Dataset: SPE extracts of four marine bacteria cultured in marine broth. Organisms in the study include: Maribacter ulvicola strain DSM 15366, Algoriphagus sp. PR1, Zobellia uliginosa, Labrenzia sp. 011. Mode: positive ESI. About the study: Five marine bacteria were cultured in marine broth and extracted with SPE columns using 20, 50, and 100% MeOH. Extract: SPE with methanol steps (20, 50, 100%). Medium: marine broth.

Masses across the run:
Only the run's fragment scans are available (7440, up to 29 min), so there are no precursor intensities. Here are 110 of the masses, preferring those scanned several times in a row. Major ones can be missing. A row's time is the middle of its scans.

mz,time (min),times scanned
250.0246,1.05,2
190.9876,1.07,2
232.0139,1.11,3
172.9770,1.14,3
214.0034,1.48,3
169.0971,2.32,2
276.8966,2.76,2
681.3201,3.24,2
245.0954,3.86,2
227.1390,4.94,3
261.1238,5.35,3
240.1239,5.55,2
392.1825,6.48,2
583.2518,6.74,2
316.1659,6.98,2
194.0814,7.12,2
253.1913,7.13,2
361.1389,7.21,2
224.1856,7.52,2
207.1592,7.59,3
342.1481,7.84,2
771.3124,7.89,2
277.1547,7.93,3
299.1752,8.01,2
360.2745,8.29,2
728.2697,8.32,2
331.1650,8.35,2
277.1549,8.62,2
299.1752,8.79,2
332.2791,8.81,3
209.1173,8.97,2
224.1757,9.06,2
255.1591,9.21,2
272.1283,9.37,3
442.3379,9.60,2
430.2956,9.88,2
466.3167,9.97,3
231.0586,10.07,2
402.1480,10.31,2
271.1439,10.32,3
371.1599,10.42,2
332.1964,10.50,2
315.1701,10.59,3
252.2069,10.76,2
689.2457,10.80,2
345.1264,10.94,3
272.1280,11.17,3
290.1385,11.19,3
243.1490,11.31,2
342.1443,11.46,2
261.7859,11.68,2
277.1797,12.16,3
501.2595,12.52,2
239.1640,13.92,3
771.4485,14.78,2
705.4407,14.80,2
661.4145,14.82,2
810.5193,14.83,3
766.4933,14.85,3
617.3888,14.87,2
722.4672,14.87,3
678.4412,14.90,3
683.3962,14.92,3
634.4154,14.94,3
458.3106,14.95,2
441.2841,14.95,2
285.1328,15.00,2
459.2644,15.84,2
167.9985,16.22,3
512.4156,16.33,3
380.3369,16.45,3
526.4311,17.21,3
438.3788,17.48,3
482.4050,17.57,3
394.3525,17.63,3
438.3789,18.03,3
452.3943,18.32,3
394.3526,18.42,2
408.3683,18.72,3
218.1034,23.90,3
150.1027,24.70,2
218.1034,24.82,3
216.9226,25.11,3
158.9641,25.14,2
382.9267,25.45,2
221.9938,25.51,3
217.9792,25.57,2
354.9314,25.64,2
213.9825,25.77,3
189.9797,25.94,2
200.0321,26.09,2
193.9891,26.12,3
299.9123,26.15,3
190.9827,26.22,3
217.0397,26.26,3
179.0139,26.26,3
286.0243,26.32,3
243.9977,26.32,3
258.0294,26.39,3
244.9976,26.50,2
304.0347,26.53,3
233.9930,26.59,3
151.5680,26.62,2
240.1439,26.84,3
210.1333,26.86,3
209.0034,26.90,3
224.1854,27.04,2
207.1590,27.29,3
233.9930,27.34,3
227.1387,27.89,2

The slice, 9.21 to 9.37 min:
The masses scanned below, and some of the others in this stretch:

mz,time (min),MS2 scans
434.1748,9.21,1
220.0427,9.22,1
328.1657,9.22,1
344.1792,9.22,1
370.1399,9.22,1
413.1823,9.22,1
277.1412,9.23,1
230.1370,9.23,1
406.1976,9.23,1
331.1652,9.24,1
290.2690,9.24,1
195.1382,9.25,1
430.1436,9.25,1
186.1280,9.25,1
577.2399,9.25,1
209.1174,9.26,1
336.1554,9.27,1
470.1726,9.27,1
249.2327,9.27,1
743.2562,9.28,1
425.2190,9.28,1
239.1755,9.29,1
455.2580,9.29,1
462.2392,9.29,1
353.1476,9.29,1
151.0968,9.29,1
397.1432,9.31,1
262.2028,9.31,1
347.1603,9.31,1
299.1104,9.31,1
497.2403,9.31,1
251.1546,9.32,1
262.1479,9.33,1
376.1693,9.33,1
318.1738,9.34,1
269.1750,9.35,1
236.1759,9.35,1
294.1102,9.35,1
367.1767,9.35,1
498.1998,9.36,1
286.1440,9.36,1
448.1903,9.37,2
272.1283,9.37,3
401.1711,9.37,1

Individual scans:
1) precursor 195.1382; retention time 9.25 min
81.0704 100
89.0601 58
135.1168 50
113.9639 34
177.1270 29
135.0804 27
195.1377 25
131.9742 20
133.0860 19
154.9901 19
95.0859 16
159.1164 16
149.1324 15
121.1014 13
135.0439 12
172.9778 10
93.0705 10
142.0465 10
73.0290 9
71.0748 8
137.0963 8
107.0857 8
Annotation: Composition C12H19O2+; not identified further. (p = 1.00).
Annotated peaks:
195.1377: C12H19O2+ (precursor)
177.1270: C12H17O+
159.1164: C12H15+
149.1324: C11H17+
137.0963: C9H13O+
135.1168: C10H15+
135.0804: C9H11O+
121.1014: C9H13+
107.0857: C8H11+
95.0859: C7H11+
93.0705: C7H9+
81.0704: C6H9+
73.0290: C3H5O2+

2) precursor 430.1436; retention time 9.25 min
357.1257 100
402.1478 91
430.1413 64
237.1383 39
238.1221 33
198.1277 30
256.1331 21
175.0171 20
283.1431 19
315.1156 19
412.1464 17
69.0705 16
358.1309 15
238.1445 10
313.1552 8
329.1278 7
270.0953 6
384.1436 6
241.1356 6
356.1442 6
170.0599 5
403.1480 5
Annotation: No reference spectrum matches. Ranked ion formulas (unconfirmed): C21H24N3O5S+ 0.55. The first would be C21H23N3O5S as [M+H]+. Assuming C21H24N3O5S+: assigned ions: 402.1478 C20H24N3O4S+, 357.1257 C19H21N2O3S+, 329.1278 C21H17N2O2+, 315.1156 C17H19N2O2S+, 313.1552 C18H21N2O3+, 283.1431 C17H19N2O2+, 270.0953 C16H16NOS+, 237.1383 C16H17N2+, 198.1277 C14H16N+, 69.0705 C5H9+. Losses from the precursor: CO to 402.1478.

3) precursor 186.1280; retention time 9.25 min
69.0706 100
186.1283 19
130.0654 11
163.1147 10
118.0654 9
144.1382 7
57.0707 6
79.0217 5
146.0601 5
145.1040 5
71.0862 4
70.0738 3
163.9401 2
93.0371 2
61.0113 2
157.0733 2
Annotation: Ion C13H16N+, likely [M+H]+ of C13H15N; structure open. (p = 0.92).
Annotated peaks:
186.1283: C13H16N+ (precursor)
130.0654: C9H8N+
118.0654: C8H8N+
71.0862: C5H11+
69.0706: C5H9+
57.0707: C4H9+

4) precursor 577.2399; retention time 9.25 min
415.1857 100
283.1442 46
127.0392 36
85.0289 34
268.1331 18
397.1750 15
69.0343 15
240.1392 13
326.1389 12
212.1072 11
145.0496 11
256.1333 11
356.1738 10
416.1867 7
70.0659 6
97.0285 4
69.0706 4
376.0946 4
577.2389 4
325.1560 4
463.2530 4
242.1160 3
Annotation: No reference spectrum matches. Ranked ion formulas (unconfirmed): C28H37N2O11+ 0.11. Losses from the precursor: C6H10O5 to 415.1857, C6H12O6 to 397.1750. By mass alone: 127.0392 C6H7O3+, 85.0289 C4H5O2+, 70.0659 C4H8N+, 69.0343 C4H5O+.

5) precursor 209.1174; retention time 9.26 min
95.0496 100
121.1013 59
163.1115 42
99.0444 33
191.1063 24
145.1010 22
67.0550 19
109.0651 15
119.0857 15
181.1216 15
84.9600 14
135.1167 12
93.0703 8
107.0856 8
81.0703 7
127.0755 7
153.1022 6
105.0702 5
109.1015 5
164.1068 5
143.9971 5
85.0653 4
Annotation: Composition C12H17O3+; not identified further. (p = 0.99).
Annotated peaks:
191.1063: C12H15O2+
181.1216: C11H17O2+
163.1115: C11H15O+
145.1010: C11H13+
135.1167: C10H15+
127.0755: C7H11O2+
121.1013: C9H13+
119.0857: C9H11+
109.1015: C8H13+
109.0651: C7H9O+
107.0856: C8H11+
105.0702: C8H9+
99.0444: C5H7O2+
95.0496: C6H7O+
93.0703: C7H9+
85.0653: C5H9O+
81.0703: C6H9+
67.0550: C5H7+

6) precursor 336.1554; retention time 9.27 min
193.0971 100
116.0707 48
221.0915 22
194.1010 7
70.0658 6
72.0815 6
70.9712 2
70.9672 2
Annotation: Ion C16H22N3O5+, likely [M+H]+ of C16H21N3O5; structure open. (p = 0.98).
Annotated peaks:
221.0915: C11H13N2O3+
193.0971: C10H13N2O2+
116.0707: C5H10NO2+
72.0815: C4H10N+
70.0658: C4H8N+

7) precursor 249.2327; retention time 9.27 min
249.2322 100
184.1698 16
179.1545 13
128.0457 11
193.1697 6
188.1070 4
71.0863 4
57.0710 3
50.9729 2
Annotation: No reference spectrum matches. No formula scored well. Losses from the precursor: C4H8 to 193.1697. By mass alone: 71.0863 C5H11+.

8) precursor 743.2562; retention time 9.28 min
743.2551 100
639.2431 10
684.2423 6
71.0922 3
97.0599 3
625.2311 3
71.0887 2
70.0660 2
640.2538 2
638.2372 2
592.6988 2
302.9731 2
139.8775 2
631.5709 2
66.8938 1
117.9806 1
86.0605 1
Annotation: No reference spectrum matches. No formula scored well. By mass alone: 86.0605 C4H8NO+, 70.0660 C4H8N+. Possible markers: 70.0660 (proline immonium).

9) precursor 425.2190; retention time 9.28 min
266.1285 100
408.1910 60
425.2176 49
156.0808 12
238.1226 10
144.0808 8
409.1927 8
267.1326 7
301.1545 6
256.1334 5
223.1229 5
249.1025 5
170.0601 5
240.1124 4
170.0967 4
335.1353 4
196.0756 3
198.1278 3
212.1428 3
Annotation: Best ion formula, uncertain: C23H29N4O4+. (p = 0.82).
Annotated peaks:
425.2176: C23H29N4O4+ (precursor)
408.1910: C23H26N3O4+
301.1545: C17H21N2O3+
266.1285: C16H16N3O+
256.1334: C16H18NO2+
249.1025: C16H13N2O+
240.1124: C14H14N3O+
238.1226: C16H16NO+
223.1229: C15H15N2+
170.0601: C11H8NO+
156.0808: C11H10N+
144.0808: C10H10N+

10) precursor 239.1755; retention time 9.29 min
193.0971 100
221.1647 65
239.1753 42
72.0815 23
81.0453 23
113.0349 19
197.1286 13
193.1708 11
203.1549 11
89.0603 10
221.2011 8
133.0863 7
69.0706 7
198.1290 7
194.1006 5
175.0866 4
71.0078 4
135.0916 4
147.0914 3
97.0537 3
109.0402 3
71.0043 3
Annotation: Composition C13H23N2O2+; not identified further. (p = 0.92).
Annotated peaks:
239.1753: C13H23N2O2+ (precursor)
221.1647: C13H21N2O+
203.1549: C13H19N2+
197.1286: C10H17N2O2+
193.1708: C12H21N2+
113.0349: C4H5N2O2+
81.0453: C4H5N2+
72.0815: C4H10N+
69.0706: C5H9+

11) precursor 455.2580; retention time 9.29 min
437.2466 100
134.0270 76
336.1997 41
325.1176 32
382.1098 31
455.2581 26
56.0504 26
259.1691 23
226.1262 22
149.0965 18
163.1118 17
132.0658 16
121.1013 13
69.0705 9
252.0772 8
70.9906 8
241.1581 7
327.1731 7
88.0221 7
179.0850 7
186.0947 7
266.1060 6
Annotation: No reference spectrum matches. Ranked ion formulas (unconfirmed): C23H39N2O5S+ 0.53. The first would be C23H38N2O5S as [M+H]+. Assuming C23H39N2O5S+: fragments: 437.2466 C23H37N2O4S+, 336.1997 C19H30NO2S+, 327.1731 C16H27N2O3S+, 266.1060 C10H20NO5S+, 259.1691 C17H23O2+, 241.1581 C17H21O+, 226.1262 C12H20NOS+, 186.0947 C9H16NOS+, 163.1118 C11H15O+, 149.0965 C10H13O+, 134.0270 C4H8NO2S+, 132.0658 C5H10NO3+, 121.1013 C9H13+, 88.0221 C3H6NS+, 69.0705 C5H9+, 56.0504 C3H6N+. Losses from the precursor: H2O to 437.2466.

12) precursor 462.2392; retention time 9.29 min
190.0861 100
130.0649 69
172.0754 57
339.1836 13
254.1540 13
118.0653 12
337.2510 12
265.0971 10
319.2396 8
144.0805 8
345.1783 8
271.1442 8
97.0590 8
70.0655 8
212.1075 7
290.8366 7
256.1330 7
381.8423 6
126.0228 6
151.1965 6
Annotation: Best ion formula, uncertain: C27H32N3O4+. (p = 0.79).
Possible structures for C27H31N3O4 [M+H]+ (probability):
CC(C)(C)OC(=O)CN1C(=O)C(NC(=O)CCc2c[nH]c3ccccc23)CCc2ccccc21 28%
something else 72%
Annotated peaks:
271.1442: C16H19N2O2+
265.0971: C16H13N2O2+
256.1330: C16H18NO2+
254.1540: C17H20NO+
212.1075: C14H14NO+
190.0861: C11H12NO2+
172.0754: C11H10NO+
144.0805: C10H10N+
130.0649: C9H8N+
118.0653: C8H8N+
70.0655: C4H8N+

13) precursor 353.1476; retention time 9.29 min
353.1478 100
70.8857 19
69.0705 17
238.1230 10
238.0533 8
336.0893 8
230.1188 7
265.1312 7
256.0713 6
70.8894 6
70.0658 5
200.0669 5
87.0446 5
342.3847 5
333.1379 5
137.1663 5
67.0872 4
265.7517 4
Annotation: Composition C18H22N2NaO4+; not identified further. This ion alone may not settle the call.

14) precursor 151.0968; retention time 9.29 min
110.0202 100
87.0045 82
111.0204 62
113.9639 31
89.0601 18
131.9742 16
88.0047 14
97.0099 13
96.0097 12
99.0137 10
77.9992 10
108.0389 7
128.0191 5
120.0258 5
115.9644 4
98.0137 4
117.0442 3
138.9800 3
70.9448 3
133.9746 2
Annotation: Best ion formula, uncertain: C6H15O4+. Some main peaks are unassigned, so the spectrum may be mixed.

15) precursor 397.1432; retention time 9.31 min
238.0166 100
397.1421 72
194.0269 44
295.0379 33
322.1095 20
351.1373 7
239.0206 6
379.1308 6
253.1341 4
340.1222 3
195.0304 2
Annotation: Ion C18H25N2O6S+, likely [M+H]+ of C18H24N2O6S; structure open. (p = 0.70).
Annotated peaks:
397.1421: C18H25N2O6S+ (precursor)
379.1308: C18H23N2O5S+
351.1373: C17H23N2O4S+
322.1095: C16H20NO4S+
295.0379: C12H11N2O5S+
238.0166: C10H8NO4S+
194.0269: C9H8NO2S+

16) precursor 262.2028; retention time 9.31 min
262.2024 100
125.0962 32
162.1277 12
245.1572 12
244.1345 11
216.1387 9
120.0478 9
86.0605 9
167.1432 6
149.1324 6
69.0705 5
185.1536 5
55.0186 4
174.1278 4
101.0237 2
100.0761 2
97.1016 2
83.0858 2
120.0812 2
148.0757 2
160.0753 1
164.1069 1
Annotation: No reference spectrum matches. No formula scored well. By mass alone: 100.0761 C5H10NO+, 97.1016 C7H13+, 86.0605 C4H8NO+, 83.0858 C6H11+, 69.0705 C5H9+, 55.0186 C3H3O+.

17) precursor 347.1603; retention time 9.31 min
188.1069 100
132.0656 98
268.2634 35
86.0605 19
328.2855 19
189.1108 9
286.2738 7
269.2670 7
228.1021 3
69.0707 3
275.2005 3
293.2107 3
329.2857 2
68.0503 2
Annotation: Ion C18H23N2O5+, likely [M+H]+ of C18H22N2O5; structure open. (p = 0.72).
Annotated peaks:
188.1069: C12H14NO+
132.0656: C5H10NO3+
86.0605: C4H8NO+

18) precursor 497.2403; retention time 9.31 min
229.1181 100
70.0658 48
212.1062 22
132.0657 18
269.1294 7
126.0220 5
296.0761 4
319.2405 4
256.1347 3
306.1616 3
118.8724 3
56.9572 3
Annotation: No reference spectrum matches. No formula scored well. By mass alone: 132.0657 C5H10NO3+, 70.0658 C4H8N+. Possible markers: 70.0658 (proline immonium).

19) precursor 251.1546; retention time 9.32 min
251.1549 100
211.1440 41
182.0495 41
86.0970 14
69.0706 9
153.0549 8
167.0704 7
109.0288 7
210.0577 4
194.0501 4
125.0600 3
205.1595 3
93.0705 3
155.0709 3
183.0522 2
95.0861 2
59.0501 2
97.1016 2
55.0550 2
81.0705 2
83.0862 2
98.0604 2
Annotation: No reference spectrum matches. No formula scored well. By mass alone: 93.0705 C7H9+, 86.0970 C5H12N+, 69.0706 C5H9+. Possible markers: 86.0970 (leucine or isoleucine immonium).

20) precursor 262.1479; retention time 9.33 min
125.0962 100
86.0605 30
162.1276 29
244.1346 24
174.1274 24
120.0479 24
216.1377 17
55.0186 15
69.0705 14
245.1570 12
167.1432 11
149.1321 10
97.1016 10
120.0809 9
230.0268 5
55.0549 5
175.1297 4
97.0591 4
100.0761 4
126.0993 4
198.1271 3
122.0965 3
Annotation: Ion C12H24NO3S+, likely [M+H]+ of C12H23NO3S; structure open. (p = 0.92).
Annotated peaks:
174.1274: C12H16N+
167.1432: C11H19O+
162.1276: C11H16N+
149.1321: C11H17+
125.0962: C8H13O+
120.0809: C8H10N+
120.0479: C4H10NOS+
97.1016: C7H13+
86.0605: C4H8NO+
69.0705: C5H9+
55.0549: C4H7+
55.0186: C3H3O+

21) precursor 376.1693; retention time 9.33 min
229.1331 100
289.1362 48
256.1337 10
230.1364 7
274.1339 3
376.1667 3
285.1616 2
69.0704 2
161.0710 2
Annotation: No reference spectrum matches. Ranked ion formulas (unconfirmed): C19H26N3O3S+ 0.66. The first would be C19H25N3O3S as [M+H]+. Assuming C19H26N3O3S+: assigned product ions: 289.1362 C16H21N2OS+, 256.1337 C16H18NO2+, 229.1331 C14H17N2O+.

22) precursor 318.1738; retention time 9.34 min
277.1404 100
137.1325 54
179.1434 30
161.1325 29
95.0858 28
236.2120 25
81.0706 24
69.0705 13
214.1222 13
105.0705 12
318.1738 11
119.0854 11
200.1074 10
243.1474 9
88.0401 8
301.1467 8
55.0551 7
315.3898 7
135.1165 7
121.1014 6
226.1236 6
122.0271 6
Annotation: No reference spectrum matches. No formula scored well. By mass alone: 161.1325 C12H17+, 137.1325 C10H17+, 135.1165 C10H15+, 121.1014 C9H13+, 119.0854 C9H11+, 105.0705 C8H9+, 95.0858 C7H11+, 88.0401 C3H6NO2+, 81.0706 C6H9+, 69.0705 C5H9+, 55.0551 C4H7+.

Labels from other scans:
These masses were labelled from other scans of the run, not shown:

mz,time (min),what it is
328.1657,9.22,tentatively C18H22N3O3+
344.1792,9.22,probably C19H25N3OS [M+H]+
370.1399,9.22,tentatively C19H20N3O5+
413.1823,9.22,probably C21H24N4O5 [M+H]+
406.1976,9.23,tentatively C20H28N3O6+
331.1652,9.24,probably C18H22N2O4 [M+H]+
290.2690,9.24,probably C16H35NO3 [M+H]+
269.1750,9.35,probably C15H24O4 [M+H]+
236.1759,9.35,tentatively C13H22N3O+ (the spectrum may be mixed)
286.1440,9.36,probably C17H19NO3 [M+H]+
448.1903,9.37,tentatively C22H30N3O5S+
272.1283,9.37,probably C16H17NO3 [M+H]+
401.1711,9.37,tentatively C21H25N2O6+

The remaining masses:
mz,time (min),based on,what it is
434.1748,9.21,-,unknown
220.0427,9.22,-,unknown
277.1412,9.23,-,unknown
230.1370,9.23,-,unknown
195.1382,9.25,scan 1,C12H19O2+
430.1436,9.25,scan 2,unknown
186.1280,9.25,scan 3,probably C13H15N [M+H]+
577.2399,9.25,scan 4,unknown
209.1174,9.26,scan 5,C12H17O3+
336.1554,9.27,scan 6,probably C16H21N3O5 [M+H]+
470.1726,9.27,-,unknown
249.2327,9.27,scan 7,unknown
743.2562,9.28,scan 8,unknown
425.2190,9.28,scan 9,tentatively C23H29N4O4+
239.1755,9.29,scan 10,C13H23N2O2+
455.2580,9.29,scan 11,unknown
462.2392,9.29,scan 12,tentatively C27H32N3O4+
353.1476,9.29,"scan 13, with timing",probably [M+Na]+ of the molecule that gives 331.1652 (C18H22N2O4)
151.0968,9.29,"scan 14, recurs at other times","tentatively C6H15O4+ (the spectrum may be mixed) (perhaps background, or a peak's tail)"
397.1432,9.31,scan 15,probably C18H24N2O6S [M+H]+
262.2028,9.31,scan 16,unknown
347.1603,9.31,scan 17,probably C18H22N2O5 [M+H]+
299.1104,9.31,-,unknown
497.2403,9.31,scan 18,unknown
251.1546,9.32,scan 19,unknown
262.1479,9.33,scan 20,probably C12H23NO3S [M+H]+
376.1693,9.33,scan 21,unknown
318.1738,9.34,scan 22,unknown
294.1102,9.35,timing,probably [M+Na]+ of the molecule that gives 272.1283 (C16H17NO3)
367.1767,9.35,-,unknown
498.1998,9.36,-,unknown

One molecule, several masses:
- At 9.24 min, 2 masses probably come from one molecule, C18H22N2O4: 331.1652 [M+H]+ and 353.1476 [M+Na]+.
- At 9.37 min, 2 masses probably come from one molecule, C16H17NO3: 272.1283 [M+H]+ and 294.1102 [M+Na]+.